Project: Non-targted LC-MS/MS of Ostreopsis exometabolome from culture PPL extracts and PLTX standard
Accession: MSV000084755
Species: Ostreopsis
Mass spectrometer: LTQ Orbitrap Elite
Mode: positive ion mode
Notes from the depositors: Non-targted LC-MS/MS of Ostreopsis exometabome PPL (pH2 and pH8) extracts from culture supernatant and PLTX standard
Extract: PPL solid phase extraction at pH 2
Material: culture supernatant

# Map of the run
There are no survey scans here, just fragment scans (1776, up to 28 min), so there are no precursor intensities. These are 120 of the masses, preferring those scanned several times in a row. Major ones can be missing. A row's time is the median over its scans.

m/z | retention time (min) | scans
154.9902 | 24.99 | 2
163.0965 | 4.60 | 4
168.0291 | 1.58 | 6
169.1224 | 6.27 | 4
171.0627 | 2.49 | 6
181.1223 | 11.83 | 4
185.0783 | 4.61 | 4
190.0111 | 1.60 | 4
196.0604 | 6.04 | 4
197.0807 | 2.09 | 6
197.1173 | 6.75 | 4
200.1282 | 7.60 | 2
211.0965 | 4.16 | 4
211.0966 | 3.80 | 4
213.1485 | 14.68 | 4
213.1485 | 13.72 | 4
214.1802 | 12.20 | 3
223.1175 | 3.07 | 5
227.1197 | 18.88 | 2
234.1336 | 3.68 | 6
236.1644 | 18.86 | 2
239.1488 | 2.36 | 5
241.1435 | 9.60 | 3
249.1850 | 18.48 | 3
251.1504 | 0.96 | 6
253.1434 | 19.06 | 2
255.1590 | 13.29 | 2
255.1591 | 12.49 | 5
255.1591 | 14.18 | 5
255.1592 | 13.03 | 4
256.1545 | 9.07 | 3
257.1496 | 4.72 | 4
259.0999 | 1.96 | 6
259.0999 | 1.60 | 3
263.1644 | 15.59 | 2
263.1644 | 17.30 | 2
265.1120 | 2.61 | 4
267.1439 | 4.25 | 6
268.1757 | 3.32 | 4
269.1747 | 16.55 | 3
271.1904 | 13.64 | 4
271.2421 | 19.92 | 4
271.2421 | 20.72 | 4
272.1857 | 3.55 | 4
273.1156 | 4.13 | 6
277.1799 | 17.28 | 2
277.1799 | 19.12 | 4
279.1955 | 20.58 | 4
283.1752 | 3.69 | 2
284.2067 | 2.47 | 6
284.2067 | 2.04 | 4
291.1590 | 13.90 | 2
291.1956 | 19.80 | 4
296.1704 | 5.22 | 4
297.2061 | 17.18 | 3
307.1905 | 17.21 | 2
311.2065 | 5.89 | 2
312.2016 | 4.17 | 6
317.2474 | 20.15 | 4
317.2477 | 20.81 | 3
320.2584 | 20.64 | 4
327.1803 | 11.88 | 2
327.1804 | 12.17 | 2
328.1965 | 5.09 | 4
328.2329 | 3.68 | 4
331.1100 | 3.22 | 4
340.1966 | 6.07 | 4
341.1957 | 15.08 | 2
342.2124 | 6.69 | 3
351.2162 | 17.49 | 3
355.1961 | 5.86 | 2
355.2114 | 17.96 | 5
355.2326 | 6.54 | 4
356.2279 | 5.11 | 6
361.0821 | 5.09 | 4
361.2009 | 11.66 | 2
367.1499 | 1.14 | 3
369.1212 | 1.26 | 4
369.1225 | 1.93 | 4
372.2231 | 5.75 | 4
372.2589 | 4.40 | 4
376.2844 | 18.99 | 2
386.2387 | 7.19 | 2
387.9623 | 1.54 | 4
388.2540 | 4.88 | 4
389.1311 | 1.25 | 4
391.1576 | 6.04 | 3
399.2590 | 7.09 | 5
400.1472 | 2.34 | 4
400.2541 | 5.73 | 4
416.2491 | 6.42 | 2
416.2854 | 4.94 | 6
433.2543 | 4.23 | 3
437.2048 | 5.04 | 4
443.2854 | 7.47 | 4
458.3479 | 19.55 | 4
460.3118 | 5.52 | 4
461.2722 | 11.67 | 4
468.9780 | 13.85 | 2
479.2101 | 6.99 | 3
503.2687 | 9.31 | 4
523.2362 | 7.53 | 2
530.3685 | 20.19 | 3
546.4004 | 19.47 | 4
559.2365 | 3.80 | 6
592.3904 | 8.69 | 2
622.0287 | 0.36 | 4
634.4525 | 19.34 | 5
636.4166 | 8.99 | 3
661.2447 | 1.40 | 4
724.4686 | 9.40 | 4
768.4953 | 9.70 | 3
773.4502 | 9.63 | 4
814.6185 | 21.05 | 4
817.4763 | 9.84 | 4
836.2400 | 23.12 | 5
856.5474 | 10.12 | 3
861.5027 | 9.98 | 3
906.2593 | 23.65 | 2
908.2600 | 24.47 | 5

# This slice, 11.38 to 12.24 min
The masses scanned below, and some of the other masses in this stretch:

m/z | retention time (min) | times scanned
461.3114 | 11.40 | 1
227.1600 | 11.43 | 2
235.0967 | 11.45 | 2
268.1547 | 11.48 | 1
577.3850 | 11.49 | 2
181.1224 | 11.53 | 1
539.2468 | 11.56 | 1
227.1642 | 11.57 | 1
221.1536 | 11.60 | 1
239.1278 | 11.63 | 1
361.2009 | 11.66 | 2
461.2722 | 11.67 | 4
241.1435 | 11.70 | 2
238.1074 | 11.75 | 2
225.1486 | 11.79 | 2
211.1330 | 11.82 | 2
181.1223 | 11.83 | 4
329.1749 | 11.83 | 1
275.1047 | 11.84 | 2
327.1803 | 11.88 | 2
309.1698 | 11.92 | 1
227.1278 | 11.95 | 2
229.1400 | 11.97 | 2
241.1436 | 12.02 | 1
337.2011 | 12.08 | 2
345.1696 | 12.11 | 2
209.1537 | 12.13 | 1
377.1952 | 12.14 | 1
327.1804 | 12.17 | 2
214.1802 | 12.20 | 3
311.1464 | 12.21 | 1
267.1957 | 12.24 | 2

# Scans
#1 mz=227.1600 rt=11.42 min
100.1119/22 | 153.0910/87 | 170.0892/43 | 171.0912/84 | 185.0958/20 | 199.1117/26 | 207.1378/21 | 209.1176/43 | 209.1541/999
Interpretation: No confident formula. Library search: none.

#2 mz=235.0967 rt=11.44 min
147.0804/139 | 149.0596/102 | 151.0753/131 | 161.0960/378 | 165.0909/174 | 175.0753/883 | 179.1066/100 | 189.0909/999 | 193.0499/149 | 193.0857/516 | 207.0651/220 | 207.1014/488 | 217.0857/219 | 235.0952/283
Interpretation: Composition C13H15O4+; not identified further. Estimated probability 1.00.
Annotated peaks:
  147.0804 C10H11O+ (C3H4O3 lost)
  149.0596 C9H9O2+ (C4H6O2 lost)
  151.0753 C9H11O2+ (C4H4O2 lost)
  161.0960 C11H13O+ (C2H2O3 lost)
  165.0909 C10H13O2+ (C3H2O2 lost)
  175.0753 C11H11O2+ (C2H4O2 lost)
  179.1066 C11H15O2+ (C2O2 lost)
  189.0909 C12H13O2+ (CH2O2 lost)
  193.0499 C10H9O4+ (C3H6 lost)
  193.0857 C11H13O3+ (C2H2O lost)
  207.0651 C11H11O4+ (C2H4 lost)
  207.1014 C12H15O3+ (CO lost)
  217.0857 C13H13O3+ (H2O lost)
  235.0952 C13H15O4+ (precursor)

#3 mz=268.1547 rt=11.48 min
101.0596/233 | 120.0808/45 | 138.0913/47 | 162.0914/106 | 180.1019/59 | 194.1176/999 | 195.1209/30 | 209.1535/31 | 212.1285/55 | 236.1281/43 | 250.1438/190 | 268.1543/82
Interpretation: C14H22NO4+; most likely C14H21NO4 as [M+H]+. No structure assigned. Estimated probability 0.99.
Annotated peaks:
  101.0596 C5H9O2+ (C9H13NO2 lost)
  120.0808 C8H10N+ (C6H12O4 lost)
  138.0913 C8H12NO+ (C6H10O3 lost)
  162.0914 C10H12NO+ (C4H10O3 lost)
  180.1019 C10H14NO2+ (C4H8O2 lost)
  194.1176 C11H16NO2+ (C3H6O2 lost)
  212.1285 C11H18NO3+ (C3H4O lost)
  236.1281 C13H18NO3+ (CH4O lost)
  250.1438 C14H20NO3+ (H2O lost)
  268.1543 C14H22NO4+ (precursor)

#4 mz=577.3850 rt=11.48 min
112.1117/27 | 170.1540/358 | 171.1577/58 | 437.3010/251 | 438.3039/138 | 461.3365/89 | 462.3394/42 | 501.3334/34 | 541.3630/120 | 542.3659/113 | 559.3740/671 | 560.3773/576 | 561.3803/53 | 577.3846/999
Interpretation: Best ion formula, uncertain: C32H53N2O7+. Estimated probability 0.66.
Annotated peaks:
  112.1117 C7H14N+
  170.1540 C10H20NO+
  437.3010 C24H41N2O5+ (C8H12O2 lost)
  461.3365 C27H45N2O4+ (C5H8O3 lost)
  541.3630 C32H49N2O5+ (2 H2O lost)
  559.3740 C32H51N2O6+ (H2O lost)
  577.3846 C32H53N2O7+ (precursor)

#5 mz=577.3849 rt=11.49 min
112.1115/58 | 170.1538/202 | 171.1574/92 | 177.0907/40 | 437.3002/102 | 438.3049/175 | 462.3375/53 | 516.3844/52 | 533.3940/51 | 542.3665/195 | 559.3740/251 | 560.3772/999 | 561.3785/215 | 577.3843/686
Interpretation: Losses from the precursor: H2O to 559.3740. Low-mass fragments fit 170.1538 C10H20NO+, 112.1115 C7H14N+. No confident formula. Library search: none.

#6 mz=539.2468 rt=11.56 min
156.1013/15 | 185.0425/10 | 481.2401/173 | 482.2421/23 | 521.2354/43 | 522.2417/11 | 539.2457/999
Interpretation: C25H40NaO11+; most likely C25H40O11 as [M+Na]+. No structure assigned. Estimated probability 0.84.
Annotated peaks:
  185.0425 C6H10NaO5+
  481.2401 C23H38NaO9+ (C2H2O2 lost)
  521.2354 C25H38NaO10+ (H2O lost)
  539.2457 C25H40NaO11+ (precursor)

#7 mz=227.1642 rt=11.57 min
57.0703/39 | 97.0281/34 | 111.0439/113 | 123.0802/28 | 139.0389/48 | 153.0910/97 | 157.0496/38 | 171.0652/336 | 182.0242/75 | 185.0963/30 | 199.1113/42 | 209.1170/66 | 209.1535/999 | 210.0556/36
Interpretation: C13H23O3+; most likely C13H22O3 as [M+H]+. No structure assigned. Estimated probability 0.81.
Annotated peaks:
  111.0439 C6H7O2+ (C7H16O lost)
  153.0910 C9H13O2+ (C4H10O lost)
  209.1535 C13H21O2+ (H2O lost)

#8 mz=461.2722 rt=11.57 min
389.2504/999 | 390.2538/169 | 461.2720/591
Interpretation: C21H42NaO9+; most likely C21H42O9 as [M+Na]+. No structure assigned. Estimated probability 0.78.
Annotated peaks:
  389.2504 C18H38NaO7+ (C3H4O2 lost)
  461.2720 C21H42NaO9+ (precursor)
Structure candidates for C21H42O9 [M+Na]+, most likely first:
  CC(O)COC(C)COC(C)COC(C)COC(C)COC(C)COCCC(=O)O 0.24
  CC(O)COC(C)COC(C)COC(C)COC(C)COC(C)COC(C)C(=O)O (in silico) 0.11
  something else 0.65

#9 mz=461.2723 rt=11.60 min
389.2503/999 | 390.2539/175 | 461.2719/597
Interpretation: C21H42NaO9+; most likely C21H42O9 as [M+Na]+. No structure assigned. Estimated probability 0.78.
Annotated peaks:
  389.2503 C18H38NaO7+ (C3H4O2 lost)
  461.2719 C21H42NaO9+ (precursor)
Structure candidates for C21H42O9 [M+Na]+, most likely first:
  CC(O)COC(C)COC(C)COC(C)COC(C)COC(C)COCCC(=O)O 0.24
  CC(O)COC(C)COC(C)COC(C)COC(C)COC(C)COC(C)C(=O)O (in silico) 0.11
  something else 0.65

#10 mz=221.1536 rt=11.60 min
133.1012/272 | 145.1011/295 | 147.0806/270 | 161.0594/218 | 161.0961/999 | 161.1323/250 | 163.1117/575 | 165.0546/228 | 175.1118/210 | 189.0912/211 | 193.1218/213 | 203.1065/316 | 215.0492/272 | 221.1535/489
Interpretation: Composition C14H21O2+; not identified further. Estimated probability 1.00.
Annotated peaks:
  133.1012 C10H13+ (C4H8O2 lost)
  145.1011 C11H13+ (C3H8O2 lost)
  147.0806 C10H11O+ (C4H10O lost)
  161.0961 C11H13O+ (C3H8O lost)
  161.1323 C12H17+ (C2H4O2 lost)
  163.1117 C11H15O+ (C3H6O lost)
  175.1118 C12H15O+ (C2H6O lost)
  193.1218 C12H17O2+ (C2H4 lost)
  221.1535 C14H21O2+ (precursor)

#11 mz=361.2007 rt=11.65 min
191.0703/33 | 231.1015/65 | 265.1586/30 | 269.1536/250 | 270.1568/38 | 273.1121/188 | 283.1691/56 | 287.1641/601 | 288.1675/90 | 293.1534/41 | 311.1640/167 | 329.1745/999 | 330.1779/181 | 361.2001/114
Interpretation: C21H29O5+; most likely C21H28O5 as [M+H]+. No structure assigned. Estimated probability 0.96.
Annotated peaks:
  231.1015 C14H15O3+ (C7H14O2 lost)
  269.1536 C18H21O2+ (C3H8O3 lost)
  273.1121 C16H17O4+ (C5H12O lost)
  283.1691 C19H23O2+ (C2H6O3 lost)
  287.1641 C18H23O3+ (C3H6O2 lost)
  293.1534 C20H21O2+
  311.1640 C20H23O3+
  329.1745 C20H25O4+ (CH4O lost)
  361.2001 C21H29O5+ (precursor)

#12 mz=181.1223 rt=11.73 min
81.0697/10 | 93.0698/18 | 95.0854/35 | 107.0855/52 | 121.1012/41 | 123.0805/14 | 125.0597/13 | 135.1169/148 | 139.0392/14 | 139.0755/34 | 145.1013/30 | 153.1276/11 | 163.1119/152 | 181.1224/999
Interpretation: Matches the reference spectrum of Dihydroactinidiolide. Formula C11H16O2, ion [M+H]+, structure CC1(C)CCCC2(C)OC(=O)C=C12. (Organoheterocyclic compounds > Benzofurans).
Annotated peaks:
  81.0697 C6H9+ (C5H8O2 lost)
  93.0698 C7H9+ (C4H8O2 lost)
  95.0854 C7H11+ (C4H6O2 lost)
  107.0855 C8H11+ (C3H6O2 lost)
  121.1012 C9H13+ (C2H4O2 lost)
  123.0805 C8H11O+ (C3H6O lost)
  125.0597 C7H9O2+ (C4H8 lost)
  135.1169 C10H15+ (CH2O2 lost)
  139.0755 C8H11O2+ (C3H6 lost)
  145.1013 C11H13+ (2 H2O lost)
  153.1276 C10H17O+ (CO lost)
  163.1119 C11H15O+ (H2O lost)
  181.1224 C11H17O2+ (precursor)

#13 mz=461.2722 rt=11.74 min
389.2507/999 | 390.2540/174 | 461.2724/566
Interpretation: C21H42NaO9+; most likely C21H42O9 as [M+Na]+. No structure assigned. Estimated probability 0.78.
Annotated peaks:
  389.2507 C18H38NaO7+ (C3H4O2 lost)
  461.2724 C21H42NaO9+ (precursor)
Structure candidates for C21H42O9 [M+Na]+, most likely first:
  CC(O)COC(C)COC(C)COC(C)COC(C)COC(C)COCCC(=O)O 0.24
  CC(O)COC(C)COC(C)COC(C)COC(C)COC(C)COC(C)C(=O)O (in silico) 0.11
  something else 0.65

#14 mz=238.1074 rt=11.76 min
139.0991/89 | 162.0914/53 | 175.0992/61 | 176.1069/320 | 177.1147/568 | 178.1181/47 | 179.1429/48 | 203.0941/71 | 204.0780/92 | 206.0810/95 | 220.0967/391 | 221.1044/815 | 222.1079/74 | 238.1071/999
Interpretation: C12H16NO4+; most likely C12H15NO4 as [M+H]+. No structure assigned. Estimated probability 0.81.
Annotated peaks:
  162.0914 C10H12NO+ (C2H4O3 lost)
  176.1069 C11H14NO+ (CH2O3 lost)
  177.1147 C11H15NO+•
  204.0780 C12H12O3+•
  206.0810 C11H12NO3+ (CH4O lost)
  220.0967 C12H14NO3+ (H2O lost)
  221.1044 C12H15NO3+•
  238.1071 C12H16NO4+ (precursor)

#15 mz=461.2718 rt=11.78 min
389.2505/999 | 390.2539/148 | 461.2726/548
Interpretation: C21H42NaO9+; most likely C21H42O9 as [M+Na]+. No structure assigned. Estimated probability 0.78.
Annotated peaks:
  389.2505 C18H38NaO7+ (C3H4O2 lost)
  461.2726 C21H42NaO9+ (precursor)
Structure candidates for C21H42O9 [M+Na]+, most likely first:
  CC(O)COC(C)COC(C)COC(C)COC(C)COC(C)COCCC(=O)O 0.24
  CC(O)COC(C)COC(C)COC(C)COC(C)COC(C)COC(C)C(=O)O (in silico) 0.11
  something else 0.65

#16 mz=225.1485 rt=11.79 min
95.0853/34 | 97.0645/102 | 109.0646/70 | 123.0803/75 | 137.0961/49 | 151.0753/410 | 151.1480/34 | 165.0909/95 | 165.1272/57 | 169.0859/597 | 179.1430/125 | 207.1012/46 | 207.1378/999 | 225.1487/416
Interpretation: C13H21O3+; most likely C13H20O3 as [M+H]+. No structure assigned. Estimated probability 0.97.
Annotated peaks:
  97.0645 C6H9O+ (C7H12O2 lost)
  109.0646 C7H9O+ (C6H12O2 lost)
  123.0803 C8H11O+ (C5H10O2 lost)
  137.0961 C9H13O+ (C4H8O2 lost)
  151.0753 C9H11O2+ (C4H10O lost)
  165.0909 C10H13O2+ (C3H8O lost)
  165.1272 C11H17O+ (C2H4O2 lost)
  169.0859 C9H13O3+ (C4H8 lost)
  179.1430 C12H19O+ (CH2O2 lost)
  207.1378 C13H19O2+ (H2O lost)
  225.1487 C13H21O3+ (precursor)

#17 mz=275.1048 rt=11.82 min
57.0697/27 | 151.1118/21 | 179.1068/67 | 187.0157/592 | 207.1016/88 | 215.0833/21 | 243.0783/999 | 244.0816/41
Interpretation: Likely metal adduct ion. Estimated probability 0.57.

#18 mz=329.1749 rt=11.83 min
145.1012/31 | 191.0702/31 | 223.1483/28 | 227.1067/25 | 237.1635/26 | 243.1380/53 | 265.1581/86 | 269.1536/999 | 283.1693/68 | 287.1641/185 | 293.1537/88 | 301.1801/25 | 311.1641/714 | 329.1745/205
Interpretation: Composition C20H25O4+; not identified further. Estimated probability 1.00.
Annotated peaks:
  243.1380 C16H19O2+ (C4H6O2 lost)
  265.1581 C19H21O+ (CH2O2 + H2O lost)
  269.1536 C18H21O2+ (C2H4O2 lost)
  283.1693 C19H23O2+ (CH2O2 lost)
  287.1641 C18H23O3+ (C2H2O lost)
  293.1537 C20H21O2+ (2 H2O lost)
  311.1641 C20H23O3+ (H2O lost)
  329.1745 C20H25O4+ (precursor)

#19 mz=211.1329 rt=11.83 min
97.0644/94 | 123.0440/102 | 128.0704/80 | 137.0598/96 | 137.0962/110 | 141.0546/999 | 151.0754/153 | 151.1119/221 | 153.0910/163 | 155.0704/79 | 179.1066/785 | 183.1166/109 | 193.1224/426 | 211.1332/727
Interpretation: Composition C12H19O3+; not identified further. Estimated probability 1.00.
Annotated peaks:
  97.0644 C6H9O+ (C6H10O2 lost)
  123.0440 C7H7O2+ (C5H12O lost)
  137.0598 C8H9O2+ (C4H10O lost)
  137.0962 C9H13O+ (C3H6O2 lost)
  141.0546 C7H9O3+ (C5H10 lost)
  151.0754 C9H11O2+ (C3H8O lost)
  151.1119 C10H15O+ (C2H4O2 lost)
  153.0910 C9H13O2+ (C3H6O lost)
  155.0704 C8H11O3+ (C4H8 lost)
  179.1066 C11H15O2+ (CH4O lost)
  193.1224 C12H17O2+ (H2O lost)
  211.1332 C12H19O3+ (precursor)

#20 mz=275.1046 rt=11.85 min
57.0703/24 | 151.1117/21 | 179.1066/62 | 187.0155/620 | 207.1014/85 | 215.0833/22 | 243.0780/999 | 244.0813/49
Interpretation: Likely metal adduct ion. Estimated probability 0.57.

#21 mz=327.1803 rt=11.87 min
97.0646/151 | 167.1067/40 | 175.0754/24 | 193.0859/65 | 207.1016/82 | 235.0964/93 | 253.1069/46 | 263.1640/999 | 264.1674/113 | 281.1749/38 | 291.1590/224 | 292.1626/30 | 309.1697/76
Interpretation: Composition C17H27O6+; not identified further. Estimated probability 0.99.
Annotated peaks:
  97.0646 C6H9O+
  167.1067 C10H15O2+ (C7H12O4 lost)
  193.0859 C11H13O3+ (C6H14O3 lost)
  207.1016 C12H15O3+ (C5H12O3 lost)
  253.1069 C13H17O5+ (C4H10O lost)
  263.1640 C16H23O3+ (CH2O2 + H2O lost)
  291.1590 C17H23O4+ (2 H2O lost)
  309.1697 C17H25O5+ (H2O lost)

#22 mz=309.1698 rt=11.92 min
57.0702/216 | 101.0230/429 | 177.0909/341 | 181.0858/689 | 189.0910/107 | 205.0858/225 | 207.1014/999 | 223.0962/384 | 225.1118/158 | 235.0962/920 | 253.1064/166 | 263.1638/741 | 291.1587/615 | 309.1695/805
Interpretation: Composition C17H25O5+; not identified further. Estimated probability 0.99.
Annotated peaks:
  57.0702 C4H9+
  101.0230 C4H5O3+
  177.0909 C11H13O2+ (C6H12O3 lost)
  181.0858 C10H13O3+ (C7H12O2 lost)
  189.0910 C12H13O2+ (C5H12O3 lost)
  205.0858 C12H13O3+ (C5H12O2 lost)
  207.1014 C12H15O3+ (C5H10O2 lost)
  223.0962 C12H15O4+ (C5H10O lost)
  225.1118 C12H17O4+ (C5H8O lost)
  235.0962 C13H15O4+ (C4H10O lost)
  253.1064 C13H17O5+ (C4H8 lost)
  263.1638 C16H23O3+ (CH2O2 lost)
  291.1587 C17H23O4+ (H2O lost)
  309.1695 C17H25O5+ (precursor)

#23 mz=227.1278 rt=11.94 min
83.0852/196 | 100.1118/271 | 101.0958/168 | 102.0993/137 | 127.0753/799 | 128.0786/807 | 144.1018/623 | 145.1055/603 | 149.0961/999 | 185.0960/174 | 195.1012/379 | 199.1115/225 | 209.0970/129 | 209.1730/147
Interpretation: C12H19O4+; most likely C12H18O4 as [M+H]+. No structure assigned.

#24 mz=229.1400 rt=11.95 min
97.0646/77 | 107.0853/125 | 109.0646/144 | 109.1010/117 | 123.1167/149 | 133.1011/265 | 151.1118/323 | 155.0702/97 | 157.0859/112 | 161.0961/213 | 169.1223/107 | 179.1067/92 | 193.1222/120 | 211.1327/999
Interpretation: No confident formula. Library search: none.

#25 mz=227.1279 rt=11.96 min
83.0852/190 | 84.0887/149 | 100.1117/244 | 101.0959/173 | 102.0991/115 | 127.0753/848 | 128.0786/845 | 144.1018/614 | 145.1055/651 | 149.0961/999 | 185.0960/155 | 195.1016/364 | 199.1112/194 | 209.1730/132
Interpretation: C12H19O4+; most likely C12H18O4 as [M+H]+. No structure assigned.

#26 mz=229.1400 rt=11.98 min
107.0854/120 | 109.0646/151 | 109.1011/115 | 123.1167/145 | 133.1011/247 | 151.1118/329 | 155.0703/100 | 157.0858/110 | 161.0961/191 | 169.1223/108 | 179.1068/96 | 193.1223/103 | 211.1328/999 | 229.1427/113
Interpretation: Low-mass fragments fit 157.0858 C8H13O3+. No confident formula. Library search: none.

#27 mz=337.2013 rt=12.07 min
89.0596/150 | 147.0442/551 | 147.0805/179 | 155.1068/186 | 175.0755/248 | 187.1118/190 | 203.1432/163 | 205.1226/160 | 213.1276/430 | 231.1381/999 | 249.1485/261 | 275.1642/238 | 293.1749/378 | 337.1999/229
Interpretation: Best ion formula, uncertain: C19H29O5+. Estimated probability 0.78.
Annotated peaks:
  147.0442 C9H7O2+ (C10H22O3 lost)
  147.0805 C10H11O+ (C9H18O4 lost)
  155.1068 C9H15O2+ (C10H14O3 lost)
  175.0755 C11H11O2+ (C8H18O3 lost)
  187.1118 C13H15O+ (C6H14O4 lost)
  203.1432 C14H19O+ (C5H10O4 lost)
  205.1226 C13H17O2+ (C6H12O3 lost)
  231.1381 C15H19O2+ (C4H10O3 lost)
  249.1485 C15H21O3+ (C4H8O2 lost)
  275.1642 C17H23O3+ (C2H6O2 lost)
  293.1749 C17H25O4+ (C2H4O lost)
  337.1999 C19H29O5+ (precursor)

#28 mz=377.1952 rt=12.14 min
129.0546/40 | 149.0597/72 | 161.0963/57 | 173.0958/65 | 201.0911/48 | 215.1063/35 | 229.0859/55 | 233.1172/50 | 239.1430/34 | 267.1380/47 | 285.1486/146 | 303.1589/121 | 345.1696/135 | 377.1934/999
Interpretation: Losses from the precursor: CH4O to 345.1696. Formula candidates: C21H29O6+, score 0.89. Top candidate: [M+H]+ of C21H28O6. If C21H29O6+: fragments: 345.1696 C20H25O5+, 303.1589 C18H23O4+, 285.1486 C18H21O3+, 267.1380 C18H19O2+, 239.1430 C17H19O+, 233.1172 C14H17O3+, 229.0859 C14H13O3+, 215.1063 C14H15O2+, 201.0911 C13H13O2+, 173.0958 C12H13O+, 161.0963 C11H13O+, 149.0597 C9H9O2+, 129.0546 C6H9O3+. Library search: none.

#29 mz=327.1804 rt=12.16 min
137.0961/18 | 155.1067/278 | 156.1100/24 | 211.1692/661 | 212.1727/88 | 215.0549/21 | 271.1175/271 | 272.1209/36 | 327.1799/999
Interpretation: Best ion formula, uncertain: C17H27O6+. Another ion of the same compound would help confirm this. Estimated probability 0.80.
Annotated peaks:
  155.1067 C9H15O2+ (C8H12O4 lost)
  211.1692 C13H23O2+ (C4H4O4 lost)
  271.1175 C13H19O6+ (C4H8 lost)
  327.1799 C17H27O6+ (precursor)

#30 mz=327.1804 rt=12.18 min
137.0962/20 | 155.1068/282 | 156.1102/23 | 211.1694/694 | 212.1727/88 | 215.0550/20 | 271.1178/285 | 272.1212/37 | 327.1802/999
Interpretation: C17H27O6+; most likely C17H26O6 as [M+H]+. No structure assigned. A better scan would help confirm this. Estimated probability 0.79.
Annotated peaks:
  155.1068 C9H15O2+ (C8H12O4 lost)
  211.1694 C13H23O2+ (C4H4O4 lost)
  271.1178 C13H19O6+ (C4H8 lost)
  327.1802 C17H27O6+ (precursor)

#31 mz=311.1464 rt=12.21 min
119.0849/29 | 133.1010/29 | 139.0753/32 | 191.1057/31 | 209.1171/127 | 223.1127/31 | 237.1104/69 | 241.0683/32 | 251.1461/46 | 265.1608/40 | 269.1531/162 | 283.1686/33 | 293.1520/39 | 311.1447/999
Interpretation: Best ion formula, uncertain: C14H24NaO6+. This spectrum alone may not be enough to confirm it. Estimated probability 0.74.
Annotated peaks:
  119.0849 C9H11+
  133.1010 C10H13+
  139.0753 C8H11O2+ (C6H13NaO4 lost)
  191.1057 C12H15O2+
  209.1171 C12H17O3+
  237.1104 C11H18NaO4+ (C3H6O2 lost)
  241.0683 C9H14NaO6+ (C5H10 lost)
  311.1447 C14H24NaO6+ (precursor)

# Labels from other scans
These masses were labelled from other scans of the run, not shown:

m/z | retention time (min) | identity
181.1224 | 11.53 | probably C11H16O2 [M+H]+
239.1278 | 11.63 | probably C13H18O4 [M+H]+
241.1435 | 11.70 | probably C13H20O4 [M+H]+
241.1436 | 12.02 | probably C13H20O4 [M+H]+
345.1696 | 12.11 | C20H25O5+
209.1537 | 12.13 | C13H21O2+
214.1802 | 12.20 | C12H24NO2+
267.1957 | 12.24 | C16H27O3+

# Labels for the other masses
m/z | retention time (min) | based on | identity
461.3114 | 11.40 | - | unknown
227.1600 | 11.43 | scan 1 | unknown
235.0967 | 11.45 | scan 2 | C13H15O4+
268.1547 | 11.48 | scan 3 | probably C14H21NO4 [M+H]+
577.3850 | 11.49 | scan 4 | tentatively C32H53N2O7+
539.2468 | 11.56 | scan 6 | probably C25H40O11 [M+Na]+
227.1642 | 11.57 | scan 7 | probably C13H22O3 [M+H]+
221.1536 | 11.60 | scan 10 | C14H21O2+
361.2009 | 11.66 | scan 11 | probably C21H28O5 [M+H]+
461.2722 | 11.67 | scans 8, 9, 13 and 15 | probably C21H42O9 [M+Na]+
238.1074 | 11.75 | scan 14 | probably C12H15NO4 [M+H]+
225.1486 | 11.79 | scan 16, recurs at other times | probably C13H20O3 [M+H]+ (perhaps background, or a peak's tail)
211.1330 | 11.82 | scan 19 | C12H19O3+
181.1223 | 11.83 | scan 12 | putatively Dihydroactinidiolide, C11H16O2 [M+H]+
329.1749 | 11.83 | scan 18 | C20H25O4+
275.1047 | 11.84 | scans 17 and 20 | probably a metal adduct ion
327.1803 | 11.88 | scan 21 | C17H27O6+
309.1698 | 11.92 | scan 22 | C17H25O5+
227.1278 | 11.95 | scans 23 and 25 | probably C12H18O4 [M+H]+
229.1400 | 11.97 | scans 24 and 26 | unknown
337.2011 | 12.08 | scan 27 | tentatively C19H29O5+
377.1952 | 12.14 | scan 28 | unknown
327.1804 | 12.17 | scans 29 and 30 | probably C17H26O6 [M+H]+
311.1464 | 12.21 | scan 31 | tentatively C14H24NaO6+